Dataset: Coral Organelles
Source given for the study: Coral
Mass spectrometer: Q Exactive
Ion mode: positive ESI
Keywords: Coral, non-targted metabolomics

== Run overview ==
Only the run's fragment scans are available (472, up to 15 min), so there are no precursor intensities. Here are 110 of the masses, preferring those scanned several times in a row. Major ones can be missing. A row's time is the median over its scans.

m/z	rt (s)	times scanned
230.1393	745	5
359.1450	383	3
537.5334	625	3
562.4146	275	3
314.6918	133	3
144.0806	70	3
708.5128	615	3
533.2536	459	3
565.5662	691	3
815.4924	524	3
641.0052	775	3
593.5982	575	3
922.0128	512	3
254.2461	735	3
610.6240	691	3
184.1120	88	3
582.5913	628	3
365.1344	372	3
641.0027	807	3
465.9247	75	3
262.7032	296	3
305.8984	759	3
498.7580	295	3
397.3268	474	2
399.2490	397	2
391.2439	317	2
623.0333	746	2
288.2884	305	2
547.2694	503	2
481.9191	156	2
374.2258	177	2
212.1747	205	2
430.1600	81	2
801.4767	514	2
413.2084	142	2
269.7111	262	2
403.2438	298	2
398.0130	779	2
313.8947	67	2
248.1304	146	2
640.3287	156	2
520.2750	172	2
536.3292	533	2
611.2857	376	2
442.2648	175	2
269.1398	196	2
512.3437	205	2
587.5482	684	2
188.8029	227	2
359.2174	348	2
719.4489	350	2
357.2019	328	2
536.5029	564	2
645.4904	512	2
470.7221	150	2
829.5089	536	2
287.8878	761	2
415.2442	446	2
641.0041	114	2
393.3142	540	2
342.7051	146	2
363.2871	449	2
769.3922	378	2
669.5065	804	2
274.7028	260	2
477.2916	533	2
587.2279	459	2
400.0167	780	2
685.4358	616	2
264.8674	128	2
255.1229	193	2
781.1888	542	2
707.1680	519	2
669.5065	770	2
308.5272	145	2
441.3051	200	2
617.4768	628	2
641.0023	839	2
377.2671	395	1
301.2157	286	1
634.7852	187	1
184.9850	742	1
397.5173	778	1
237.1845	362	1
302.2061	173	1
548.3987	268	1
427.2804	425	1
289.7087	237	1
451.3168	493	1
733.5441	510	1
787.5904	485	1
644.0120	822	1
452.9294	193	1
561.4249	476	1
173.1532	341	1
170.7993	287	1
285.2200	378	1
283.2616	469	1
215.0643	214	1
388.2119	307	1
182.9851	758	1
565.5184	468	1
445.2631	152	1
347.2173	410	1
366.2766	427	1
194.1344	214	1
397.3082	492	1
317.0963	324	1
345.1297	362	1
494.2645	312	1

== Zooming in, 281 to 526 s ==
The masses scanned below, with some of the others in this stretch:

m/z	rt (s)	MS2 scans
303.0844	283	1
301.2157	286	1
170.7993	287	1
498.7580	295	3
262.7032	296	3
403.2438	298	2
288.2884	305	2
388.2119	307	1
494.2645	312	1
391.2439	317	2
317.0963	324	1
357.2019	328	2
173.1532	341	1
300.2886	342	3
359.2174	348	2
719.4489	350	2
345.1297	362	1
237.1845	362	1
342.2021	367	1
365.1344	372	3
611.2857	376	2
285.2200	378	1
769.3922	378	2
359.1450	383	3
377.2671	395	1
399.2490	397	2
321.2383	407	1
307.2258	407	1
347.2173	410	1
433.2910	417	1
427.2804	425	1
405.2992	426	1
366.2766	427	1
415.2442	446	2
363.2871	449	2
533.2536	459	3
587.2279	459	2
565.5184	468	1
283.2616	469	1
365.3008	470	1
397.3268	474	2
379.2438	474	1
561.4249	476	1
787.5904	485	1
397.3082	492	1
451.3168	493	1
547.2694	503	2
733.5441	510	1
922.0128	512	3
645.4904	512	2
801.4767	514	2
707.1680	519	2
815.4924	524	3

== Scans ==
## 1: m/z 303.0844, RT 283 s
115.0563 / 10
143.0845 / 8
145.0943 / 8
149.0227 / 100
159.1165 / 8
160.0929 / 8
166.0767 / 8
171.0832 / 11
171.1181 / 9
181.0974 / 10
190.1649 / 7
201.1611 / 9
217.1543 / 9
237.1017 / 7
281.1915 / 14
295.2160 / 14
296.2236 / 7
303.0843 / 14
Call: Tentative composition C14H16NaO6+.
Assigned peaks:
- 303.0843 precursor
- 149.0227 C8H5O3+

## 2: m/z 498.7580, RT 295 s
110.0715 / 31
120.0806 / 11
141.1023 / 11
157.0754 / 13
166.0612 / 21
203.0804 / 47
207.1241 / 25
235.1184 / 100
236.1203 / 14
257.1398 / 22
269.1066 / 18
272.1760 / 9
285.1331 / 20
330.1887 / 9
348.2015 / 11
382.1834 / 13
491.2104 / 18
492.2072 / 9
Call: By mass alone: 141.1023 C7H13N2O+, 120.0806 C8H10N+, 110.0715 C5H8N3+.

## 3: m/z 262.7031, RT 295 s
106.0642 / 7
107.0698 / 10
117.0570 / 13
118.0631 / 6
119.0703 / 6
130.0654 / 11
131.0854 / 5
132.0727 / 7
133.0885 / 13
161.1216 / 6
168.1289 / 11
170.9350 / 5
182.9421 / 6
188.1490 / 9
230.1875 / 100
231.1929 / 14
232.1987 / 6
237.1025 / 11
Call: No annotation.

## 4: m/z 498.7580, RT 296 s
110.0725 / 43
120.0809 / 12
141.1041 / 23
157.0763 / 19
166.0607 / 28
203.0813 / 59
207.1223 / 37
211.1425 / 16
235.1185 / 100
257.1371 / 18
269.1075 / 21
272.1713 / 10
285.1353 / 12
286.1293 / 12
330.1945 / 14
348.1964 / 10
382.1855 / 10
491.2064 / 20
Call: By mass alone: 166.0607 C7H8N3O2+, 157.0763 C10H9N2+, 120.0809 C8H10N+.

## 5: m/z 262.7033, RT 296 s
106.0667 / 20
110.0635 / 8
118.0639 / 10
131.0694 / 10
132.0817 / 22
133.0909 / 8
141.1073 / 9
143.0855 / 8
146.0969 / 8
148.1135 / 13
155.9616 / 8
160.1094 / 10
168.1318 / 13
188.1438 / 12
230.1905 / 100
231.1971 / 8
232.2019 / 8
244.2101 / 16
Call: No confident match or formula.

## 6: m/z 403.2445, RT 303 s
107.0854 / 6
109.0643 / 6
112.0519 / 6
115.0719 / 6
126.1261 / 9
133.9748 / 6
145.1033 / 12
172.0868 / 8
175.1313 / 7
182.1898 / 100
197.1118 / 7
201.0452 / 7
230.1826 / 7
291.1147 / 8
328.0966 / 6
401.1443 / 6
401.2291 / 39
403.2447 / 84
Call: By mass alone: 172.0868 C10H10N3+, 107.0854 C8H11+.

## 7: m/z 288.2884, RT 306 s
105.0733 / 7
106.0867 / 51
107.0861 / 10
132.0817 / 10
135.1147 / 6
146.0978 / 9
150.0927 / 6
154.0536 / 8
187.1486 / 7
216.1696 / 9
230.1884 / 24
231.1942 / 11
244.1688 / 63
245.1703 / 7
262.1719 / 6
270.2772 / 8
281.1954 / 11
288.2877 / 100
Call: Mass differences fit H2O to 270.2772. By mass alone: 106.0867 C4H12NO2+.

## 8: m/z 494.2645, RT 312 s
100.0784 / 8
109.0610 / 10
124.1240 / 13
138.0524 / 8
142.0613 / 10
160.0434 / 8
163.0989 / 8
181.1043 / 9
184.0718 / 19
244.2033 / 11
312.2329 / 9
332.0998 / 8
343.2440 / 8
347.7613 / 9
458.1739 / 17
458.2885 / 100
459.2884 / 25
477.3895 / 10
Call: Mass differences fit HCl to 458.2885. By mass alone: 142.0613 C5H8N3O2+.

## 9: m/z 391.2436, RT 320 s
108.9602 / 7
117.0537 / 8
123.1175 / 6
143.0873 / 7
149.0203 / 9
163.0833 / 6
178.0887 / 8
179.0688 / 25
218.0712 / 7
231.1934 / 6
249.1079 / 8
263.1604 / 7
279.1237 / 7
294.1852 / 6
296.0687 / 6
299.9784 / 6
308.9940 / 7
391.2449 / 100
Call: By mass alone: 123.1175 C9H15+.

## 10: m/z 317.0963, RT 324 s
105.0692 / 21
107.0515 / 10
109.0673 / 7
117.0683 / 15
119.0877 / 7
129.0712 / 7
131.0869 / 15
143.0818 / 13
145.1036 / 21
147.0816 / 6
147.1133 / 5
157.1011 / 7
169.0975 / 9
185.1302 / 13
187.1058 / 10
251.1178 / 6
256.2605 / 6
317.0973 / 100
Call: By mass alone: 157.1011 C12H13+, 147.1133 C6H15N2O2+, 143.0818 C6H11N2O2+.

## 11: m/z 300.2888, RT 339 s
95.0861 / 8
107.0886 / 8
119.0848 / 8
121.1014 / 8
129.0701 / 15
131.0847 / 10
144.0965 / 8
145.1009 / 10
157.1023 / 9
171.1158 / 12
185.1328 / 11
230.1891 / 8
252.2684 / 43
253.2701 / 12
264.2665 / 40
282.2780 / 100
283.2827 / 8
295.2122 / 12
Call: Tentative composition C18H38NO2+.

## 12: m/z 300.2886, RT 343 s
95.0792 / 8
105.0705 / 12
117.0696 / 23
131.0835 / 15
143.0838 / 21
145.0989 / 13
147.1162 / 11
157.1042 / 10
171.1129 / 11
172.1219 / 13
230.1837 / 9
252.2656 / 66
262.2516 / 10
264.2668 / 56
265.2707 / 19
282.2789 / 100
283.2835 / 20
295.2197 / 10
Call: Mass differences fit H2O to 282.2789, 2 H2O to 264.2668.

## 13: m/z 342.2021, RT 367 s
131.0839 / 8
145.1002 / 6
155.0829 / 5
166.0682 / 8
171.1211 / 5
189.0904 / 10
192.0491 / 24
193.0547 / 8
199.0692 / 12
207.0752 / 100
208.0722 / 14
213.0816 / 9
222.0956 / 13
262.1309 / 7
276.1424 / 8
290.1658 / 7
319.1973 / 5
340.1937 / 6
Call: Tentative composition C16H28N3O5+. This spectrum alone may not be enough to confirm it. Much of the strong signal is not assigned to this ion.

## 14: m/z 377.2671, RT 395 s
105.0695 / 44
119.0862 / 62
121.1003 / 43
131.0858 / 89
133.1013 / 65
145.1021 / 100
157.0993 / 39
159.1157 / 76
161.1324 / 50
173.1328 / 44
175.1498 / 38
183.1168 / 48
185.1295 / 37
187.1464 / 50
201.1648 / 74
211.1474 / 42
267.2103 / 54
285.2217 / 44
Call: C23H37O4+; most likely C23H36O4 as [M+H]+. No structure assigned.
Assigned peaks:
- 285.2217 C20H29O+ (loss of C3H8O3)
- 267.2103 C20H27+
- 201.1648 C15H21+
- 183.1168 C14H15+
- 173.1328 C13H17+
- 161.1324 C12H17+
- 145.1021 C11H13+
- 133.1013 C10H13+
- 131.0858 C10H11+
- 119.0862 C9H11+
- 105.0695 C8H9+

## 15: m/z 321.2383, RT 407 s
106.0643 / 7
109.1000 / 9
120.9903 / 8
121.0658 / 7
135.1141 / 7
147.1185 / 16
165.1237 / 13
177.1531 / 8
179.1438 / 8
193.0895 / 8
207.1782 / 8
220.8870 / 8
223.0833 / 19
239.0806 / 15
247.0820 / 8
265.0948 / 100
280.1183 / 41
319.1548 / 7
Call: By mass alone: 165.1237 C6H17N2O3+.

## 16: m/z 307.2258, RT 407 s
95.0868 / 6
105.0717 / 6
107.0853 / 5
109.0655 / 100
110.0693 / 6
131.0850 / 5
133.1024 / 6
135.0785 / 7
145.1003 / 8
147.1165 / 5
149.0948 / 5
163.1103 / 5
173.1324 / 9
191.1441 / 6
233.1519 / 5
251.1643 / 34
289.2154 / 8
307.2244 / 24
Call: Ion formula C19H31O3+; adduct and structure open.
Assigned peaks:
- 307.2244 precursor
- 289.2154 C19H29O2+ (loss of H2O)
- 251.1643 C15H23O3+ (loss of C4H8)
- 191.1441 C13H19O+
- 173.1324 C13H17+
- 147.1165 C11H15+
- 131.0850 C10H11+
- 109.0655 C7H9O+
- 107.0853 C8H11+

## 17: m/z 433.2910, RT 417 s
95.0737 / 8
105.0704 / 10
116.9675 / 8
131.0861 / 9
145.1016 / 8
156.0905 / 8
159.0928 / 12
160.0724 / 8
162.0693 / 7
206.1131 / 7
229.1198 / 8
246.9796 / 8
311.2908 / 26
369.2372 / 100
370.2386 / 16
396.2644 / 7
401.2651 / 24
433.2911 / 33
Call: Mass differences fit CH4O to 401.2651. By mass alone: 145.1016 C11H13+, 131.0861 C10H11+, 105.0704 C8H9+.

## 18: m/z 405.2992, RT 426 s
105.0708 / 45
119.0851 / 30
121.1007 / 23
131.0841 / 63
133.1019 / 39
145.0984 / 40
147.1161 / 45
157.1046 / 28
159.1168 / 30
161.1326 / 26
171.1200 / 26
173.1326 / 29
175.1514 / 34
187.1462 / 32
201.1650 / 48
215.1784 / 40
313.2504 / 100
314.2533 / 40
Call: By mass alone: 173.1326 C13H17+, 161.1326 C12H17+, 159.1168 C12H15+, 133.1019 C10H13+, 121.1007 C9H13+, 119.0851 C9H11+.

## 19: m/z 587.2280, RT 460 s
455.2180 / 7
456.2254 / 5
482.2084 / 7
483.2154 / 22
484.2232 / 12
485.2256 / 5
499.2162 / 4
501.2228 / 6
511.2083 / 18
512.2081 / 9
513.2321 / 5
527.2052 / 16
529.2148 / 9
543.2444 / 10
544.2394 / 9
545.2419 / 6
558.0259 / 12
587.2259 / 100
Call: Level 4: C27H30F3N8O2P | [M+H]+.
Assigned peaks:
- 587.2259 precursor
- 529.2148 C25H30F2N7O2P+•

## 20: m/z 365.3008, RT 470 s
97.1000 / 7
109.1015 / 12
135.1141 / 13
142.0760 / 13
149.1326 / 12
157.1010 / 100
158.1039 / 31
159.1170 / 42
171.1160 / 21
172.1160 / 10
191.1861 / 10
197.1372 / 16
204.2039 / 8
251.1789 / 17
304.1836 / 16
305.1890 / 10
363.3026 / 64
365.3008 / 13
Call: By mass alone: 159.1170 C12H15+, 157.1010 C12H13+, 149.1326 C11H17+, 109.1015 C8H13+.

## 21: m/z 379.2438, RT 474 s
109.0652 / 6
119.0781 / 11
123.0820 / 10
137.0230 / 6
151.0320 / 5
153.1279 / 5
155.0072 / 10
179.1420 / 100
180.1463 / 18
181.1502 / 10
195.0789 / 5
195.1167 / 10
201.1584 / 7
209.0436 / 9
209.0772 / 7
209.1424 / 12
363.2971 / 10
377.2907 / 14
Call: By mass alone: 153.1279 C10H17O+, 109.0652 C7H9O+.

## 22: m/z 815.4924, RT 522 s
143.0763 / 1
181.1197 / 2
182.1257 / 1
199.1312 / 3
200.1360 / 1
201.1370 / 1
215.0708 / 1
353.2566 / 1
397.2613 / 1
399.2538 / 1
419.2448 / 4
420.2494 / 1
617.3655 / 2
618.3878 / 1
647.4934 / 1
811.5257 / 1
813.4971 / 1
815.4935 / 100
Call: Ion formula C44H72NaO12+; adduct and structure open.
Assigned peaks:
- 815.4935 precursor
- 617.3655 C33H54NaO9+
- 419.2448 C24H35O6+
- 399.2538 C25H35O4+
- 215.0708 C13H11O3+
- 199.1312 C9H20NaO3+
- 181.1197 C9H18NaO2+

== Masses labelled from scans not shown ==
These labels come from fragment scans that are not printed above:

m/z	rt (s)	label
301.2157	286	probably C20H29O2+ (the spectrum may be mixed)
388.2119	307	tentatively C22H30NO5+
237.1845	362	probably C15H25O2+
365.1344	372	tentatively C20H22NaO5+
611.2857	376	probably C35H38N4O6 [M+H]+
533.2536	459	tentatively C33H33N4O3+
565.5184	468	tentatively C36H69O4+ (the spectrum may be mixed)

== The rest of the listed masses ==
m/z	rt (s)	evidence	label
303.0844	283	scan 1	tentatively C14H16NaO6+
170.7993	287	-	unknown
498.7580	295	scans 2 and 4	unknown
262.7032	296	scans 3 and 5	unknown
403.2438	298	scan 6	unknown
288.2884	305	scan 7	unknown
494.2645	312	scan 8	unknown
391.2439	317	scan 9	unknown
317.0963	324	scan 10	unknown
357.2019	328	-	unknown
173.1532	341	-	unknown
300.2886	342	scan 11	tentatively C18H38NO2+
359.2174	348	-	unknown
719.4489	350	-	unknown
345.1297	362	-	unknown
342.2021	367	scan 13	tentatively C16H28N3O5+ (the spectrum may be mixed)
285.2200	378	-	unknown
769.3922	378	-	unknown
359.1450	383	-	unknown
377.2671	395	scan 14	probably C23H36O4 [M+H]+
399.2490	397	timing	probably [M+Na]+ of the molecule that gives 377.2671 (C23H36O4)
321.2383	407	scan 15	unknown
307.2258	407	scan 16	C19H31O3+
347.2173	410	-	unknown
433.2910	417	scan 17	unknown
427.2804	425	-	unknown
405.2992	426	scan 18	unknown
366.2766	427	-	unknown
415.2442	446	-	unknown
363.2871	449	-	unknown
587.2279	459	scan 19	probably C27H30F3N8O2P [M+H]+
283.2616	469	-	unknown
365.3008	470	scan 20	unknown
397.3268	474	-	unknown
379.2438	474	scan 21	unknown
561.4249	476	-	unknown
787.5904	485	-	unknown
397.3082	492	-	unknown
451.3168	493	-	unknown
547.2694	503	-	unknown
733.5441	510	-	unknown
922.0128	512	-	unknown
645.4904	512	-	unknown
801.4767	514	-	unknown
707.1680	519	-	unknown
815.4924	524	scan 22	C44H72NaO12+

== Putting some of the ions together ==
- At 395 s, 2 masses probably come from one molecule, C23H36O4: 377.2671 [M+H]+ and 399.2490 [M+Na]+.